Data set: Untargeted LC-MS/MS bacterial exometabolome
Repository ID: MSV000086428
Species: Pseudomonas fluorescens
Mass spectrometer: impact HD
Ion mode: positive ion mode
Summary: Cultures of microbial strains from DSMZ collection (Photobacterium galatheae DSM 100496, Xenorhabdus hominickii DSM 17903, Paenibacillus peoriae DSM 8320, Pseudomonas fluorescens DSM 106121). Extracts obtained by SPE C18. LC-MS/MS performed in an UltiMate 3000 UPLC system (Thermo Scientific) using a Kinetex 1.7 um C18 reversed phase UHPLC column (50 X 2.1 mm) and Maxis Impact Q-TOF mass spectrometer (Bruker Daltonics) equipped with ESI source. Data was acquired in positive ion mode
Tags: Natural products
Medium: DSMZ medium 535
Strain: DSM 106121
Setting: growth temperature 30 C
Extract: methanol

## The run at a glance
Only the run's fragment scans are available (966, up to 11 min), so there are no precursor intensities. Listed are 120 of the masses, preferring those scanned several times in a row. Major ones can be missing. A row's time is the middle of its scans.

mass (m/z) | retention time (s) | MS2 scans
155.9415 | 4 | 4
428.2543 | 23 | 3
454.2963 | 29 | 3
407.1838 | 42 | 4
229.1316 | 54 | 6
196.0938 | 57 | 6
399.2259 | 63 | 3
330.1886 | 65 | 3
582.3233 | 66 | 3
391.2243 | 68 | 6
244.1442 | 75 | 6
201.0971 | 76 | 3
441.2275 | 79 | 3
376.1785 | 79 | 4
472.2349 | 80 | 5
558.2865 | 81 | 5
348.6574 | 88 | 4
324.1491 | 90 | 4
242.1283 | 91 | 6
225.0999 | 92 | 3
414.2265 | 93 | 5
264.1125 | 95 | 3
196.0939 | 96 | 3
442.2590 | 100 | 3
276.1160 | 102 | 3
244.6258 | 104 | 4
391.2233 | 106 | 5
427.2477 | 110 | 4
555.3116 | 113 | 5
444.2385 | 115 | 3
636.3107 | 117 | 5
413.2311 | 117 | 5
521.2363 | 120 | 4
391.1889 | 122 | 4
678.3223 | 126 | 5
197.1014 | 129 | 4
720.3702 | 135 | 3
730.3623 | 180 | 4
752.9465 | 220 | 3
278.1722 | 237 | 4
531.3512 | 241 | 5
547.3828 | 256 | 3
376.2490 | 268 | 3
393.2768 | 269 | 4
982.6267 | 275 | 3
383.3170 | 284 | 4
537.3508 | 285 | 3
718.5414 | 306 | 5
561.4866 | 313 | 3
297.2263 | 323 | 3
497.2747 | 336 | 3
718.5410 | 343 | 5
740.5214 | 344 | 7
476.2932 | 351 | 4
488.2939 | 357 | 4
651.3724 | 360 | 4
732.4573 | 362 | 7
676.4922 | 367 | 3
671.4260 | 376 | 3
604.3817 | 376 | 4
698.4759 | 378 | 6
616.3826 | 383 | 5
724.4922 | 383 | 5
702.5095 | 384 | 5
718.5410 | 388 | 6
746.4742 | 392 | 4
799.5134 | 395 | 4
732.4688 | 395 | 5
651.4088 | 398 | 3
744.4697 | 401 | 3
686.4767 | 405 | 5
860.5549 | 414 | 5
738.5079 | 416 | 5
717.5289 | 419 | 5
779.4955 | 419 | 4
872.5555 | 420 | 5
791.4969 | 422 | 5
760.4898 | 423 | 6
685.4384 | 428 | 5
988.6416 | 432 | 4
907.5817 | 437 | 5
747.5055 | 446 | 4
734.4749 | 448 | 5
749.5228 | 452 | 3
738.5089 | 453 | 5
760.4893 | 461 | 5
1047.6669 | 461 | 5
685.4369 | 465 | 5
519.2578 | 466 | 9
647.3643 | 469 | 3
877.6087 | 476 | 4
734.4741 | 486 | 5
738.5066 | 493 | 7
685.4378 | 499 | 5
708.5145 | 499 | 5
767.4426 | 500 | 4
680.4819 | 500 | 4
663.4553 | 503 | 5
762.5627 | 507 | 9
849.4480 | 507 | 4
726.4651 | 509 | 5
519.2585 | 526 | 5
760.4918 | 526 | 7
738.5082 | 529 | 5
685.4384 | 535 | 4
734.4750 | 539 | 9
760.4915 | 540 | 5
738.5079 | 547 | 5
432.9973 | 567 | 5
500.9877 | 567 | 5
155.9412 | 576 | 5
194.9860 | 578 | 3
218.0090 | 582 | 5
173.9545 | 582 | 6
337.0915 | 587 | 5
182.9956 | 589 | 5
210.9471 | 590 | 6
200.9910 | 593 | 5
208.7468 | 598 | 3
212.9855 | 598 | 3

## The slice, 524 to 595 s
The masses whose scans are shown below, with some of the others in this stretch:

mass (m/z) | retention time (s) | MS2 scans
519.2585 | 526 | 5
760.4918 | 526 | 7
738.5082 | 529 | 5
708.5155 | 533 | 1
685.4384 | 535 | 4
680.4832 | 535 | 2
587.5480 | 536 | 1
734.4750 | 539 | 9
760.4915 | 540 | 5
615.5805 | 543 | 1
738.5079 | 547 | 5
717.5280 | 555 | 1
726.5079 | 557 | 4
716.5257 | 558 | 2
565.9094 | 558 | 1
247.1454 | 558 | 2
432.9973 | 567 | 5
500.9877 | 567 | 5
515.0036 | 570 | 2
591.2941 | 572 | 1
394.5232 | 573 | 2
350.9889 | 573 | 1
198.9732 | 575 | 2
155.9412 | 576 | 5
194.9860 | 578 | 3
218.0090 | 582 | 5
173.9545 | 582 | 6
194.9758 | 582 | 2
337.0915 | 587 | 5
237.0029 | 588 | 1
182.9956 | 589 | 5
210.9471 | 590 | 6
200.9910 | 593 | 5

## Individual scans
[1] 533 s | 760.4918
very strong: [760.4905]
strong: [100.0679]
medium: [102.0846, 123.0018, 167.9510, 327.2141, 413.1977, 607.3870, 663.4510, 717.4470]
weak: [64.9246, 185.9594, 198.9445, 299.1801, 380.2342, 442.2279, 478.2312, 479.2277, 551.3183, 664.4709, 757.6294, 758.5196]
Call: Best ion formula, uncertain: C41H72NNaO8P+.

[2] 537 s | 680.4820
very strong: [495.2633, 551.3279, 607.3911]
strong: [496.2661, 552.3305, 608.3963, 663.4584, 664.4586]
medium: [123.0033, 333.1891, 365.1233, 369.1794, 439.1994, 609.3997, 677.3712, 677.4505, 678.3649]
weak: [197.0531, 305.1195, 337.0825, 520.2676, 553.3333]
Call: Best ion formula, uncertain: C42H67NO4P+. (p = 0.60). Class: Organic phosphoric acids and derivatives.
Candidates for C42H63O4P [M+NH4]+, with the chance of each: Tris(2,4-di-tert-butylphenyl)phosphate, CC(C)(C)c1ccc(OP(=O)(Oc2ccc(C(C)(C)C)cc2C(C)(C)C)Oc2ccc(C(C)(C)C)cc2C(C)(C)C)c(C(C)(C)C)c1: 0.43 | something else: 0.57
Peaks: 663.4584 C42H64O4P+ (loss of NH3) | 607.3911 C38H56O4P+ (loss of C4H11N) | 551.3279 C34H48O4P+ | 495.2633 C30H40O4P+

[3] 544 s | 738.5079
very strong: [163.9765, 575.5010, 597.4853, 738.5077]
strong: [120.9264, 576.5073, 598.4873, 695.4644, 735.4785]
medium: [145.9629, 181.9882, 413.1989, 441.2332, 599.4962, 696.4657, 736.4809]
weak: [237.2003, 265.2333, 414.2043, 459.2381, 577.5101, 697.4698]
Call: Best ion formula, uncertain: C41H73NO8P+.

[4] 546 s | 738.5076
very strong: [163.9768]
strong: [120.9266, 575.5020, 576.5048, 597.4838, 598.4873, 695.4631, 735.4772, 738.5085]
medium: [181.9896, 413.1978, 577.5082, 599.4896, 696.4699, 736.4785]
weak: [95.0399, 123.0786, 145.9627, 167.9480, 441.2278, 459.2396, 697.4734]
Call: Best ion formula, uncertain: C41H73NO8P+.

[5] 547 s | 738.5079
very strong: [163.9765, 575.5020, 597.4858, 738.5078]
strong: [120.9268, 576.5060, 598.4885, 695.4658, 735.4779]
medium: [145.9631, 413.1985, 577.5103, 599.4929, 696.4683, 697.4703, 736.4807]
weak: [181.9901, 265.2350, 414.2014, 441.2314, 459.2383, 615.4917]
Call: Best ion formula, uncertain: C41H73NO8P+.

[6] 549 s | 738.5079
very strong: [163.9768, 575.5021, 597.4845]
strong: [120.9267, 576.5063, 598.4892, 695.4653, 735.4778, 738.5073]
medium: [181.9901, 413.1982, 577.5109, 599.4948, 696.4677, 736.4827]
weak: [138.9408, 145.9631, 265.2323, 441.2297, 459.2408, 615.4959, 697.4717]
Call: Best ion formula, uncertain: C41H73NO8P+.

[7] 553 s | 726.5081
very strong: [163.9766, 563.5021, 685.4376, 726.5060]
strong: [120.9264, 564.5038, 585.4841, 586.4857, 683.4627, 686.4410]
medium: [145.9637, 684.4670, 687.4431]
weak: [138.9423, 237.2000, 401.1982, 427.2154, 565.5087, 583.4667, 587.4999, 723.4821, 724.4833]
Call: Best ion formula, uncertain: C38H74NNaO8P+.

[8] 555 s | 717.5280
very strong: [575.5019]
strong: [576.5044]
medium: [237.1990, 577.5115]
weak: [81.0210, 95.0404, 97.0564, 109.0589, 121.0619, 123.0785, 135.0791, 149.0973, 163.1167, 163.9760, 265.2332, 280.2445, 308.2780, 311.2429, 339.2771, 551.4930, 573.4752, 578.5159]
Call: The ion is C39H75NO8P+. (p = 0.97) Class: Glycerophospholipids. What was isolated is the M+1 isotope of that ion.

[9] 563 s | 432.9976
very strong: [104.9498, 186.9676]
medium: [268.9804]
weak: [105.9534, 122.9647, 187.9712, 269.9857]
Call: Likely inorganic or metal-containing ion. (p = 0.80)

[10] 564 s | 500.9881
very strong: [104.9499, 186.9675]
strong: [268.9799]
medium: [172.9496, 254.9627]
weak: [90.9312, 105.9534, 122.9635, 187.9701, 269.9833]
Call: Likely inorganic or metal-containing ion. (p = 0.80)

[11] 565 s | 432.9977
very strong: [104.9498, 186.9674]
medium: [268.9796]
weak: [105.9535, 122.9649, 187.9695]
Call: Likely inorganic or metal-containing ion. (p = 0.80)

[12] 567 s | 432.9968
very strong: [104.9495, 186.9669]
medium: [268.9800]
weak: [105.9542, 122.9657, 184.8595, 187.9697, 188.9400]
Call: Likely inorganic or metal-containing ion. (p = 0.80)

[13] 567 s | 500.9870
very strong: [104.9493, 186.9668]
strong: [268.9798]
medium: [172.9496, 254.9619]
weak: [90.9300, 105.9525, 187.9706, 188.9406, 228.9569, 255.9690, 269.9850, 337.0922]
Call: Likely inorganic or metal-containing ion. (p = 0.80)

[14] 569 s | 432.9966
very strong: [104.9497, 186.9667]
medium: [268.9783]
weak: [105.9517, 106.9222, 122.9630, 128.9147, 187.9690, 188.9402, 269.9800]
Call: Likely inorganic or metal-containing ion. (p = 0.80)

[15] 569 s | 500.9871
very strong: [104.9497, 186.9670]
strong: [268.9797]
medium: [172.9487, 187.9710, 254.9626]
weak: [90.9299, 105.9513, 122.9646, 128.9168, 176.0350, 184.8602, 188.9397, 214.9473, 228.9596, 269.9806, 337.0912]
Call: Likely inorganic or metal-containing ion. (p = 0.80)

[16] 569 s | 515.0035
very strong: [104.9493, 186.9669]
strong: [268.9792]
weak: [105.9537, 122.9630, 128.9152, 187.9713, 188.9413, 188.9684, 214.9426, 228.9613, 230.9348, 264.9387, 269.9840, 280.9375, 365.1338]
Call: Likely inorganic or metal-containing ion. (p = 0.80)

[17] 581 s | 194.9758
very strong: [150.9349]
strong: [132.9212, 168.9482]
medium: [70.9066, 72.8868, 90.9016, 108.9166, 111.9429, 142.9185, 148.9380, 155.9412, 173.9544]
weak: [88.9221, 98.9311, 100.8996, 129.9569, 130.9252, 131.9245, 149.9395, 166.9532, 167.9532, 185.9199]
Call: Likely inorganic or metal-containing ion. (p = 0.80)

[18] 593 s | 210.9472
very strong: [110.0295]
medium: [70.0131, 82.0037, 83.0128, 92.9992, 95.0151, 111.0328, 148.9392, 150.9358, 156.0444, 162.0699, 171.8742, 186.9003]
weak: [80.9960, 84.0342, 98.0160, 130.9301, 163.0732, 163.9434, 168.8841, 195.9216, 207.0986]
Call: Likely inorganic or metal-containing ion. A better scan would help confirm this. (p = 0.77)

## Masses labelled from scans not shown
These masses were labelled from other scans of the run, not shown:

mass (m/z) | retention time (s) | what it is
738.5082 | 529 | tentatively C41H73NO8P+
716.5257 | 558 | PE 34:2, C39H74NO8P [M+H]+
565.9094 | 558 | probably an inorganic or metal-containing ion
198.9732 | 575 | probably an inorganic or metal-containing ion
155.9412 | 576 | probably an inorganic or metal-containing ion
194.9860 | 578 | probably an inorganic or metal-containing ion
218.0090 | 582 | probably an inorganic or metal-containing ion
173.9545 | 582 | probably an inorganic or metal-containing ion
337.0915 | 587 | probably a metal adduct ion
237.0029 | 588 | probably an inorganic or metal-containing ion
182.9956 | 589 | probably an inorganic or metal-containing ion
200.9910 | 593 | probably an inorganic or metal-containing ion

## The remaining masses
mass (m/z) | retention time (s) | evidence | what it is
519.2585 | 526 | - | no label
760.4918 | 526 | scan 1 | tentatively C41H72NNaO8P+
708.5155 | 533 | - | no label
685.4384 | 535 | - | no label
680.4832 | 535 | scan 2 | tentatively C42H67NO4P+
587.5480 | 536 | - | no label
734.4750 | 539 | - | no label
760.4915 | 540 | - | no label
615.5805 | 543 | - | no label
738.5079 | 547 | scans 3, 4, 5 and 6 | tentatively C41H73NO8P+
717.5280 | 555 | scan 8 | perhaps an isotope peak of C39H75NO8P+
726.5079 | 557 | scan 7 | tentatively C38H74NNaO8P+
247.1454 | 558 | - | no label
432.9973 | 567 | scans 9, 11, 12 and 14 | probably an inorganic or metal-containing ion
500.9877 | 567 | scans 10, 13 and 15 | probably an inorganic or metal-containing ion
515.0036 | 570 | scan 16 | probably an inorganic or metal-containing ion
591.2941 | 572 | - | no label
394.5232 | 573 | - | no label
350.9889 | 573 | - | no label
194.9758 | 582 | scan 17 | probably an inorganic or metal-containing ion
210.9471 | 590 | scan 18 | probably an inorganic or metal-containing ion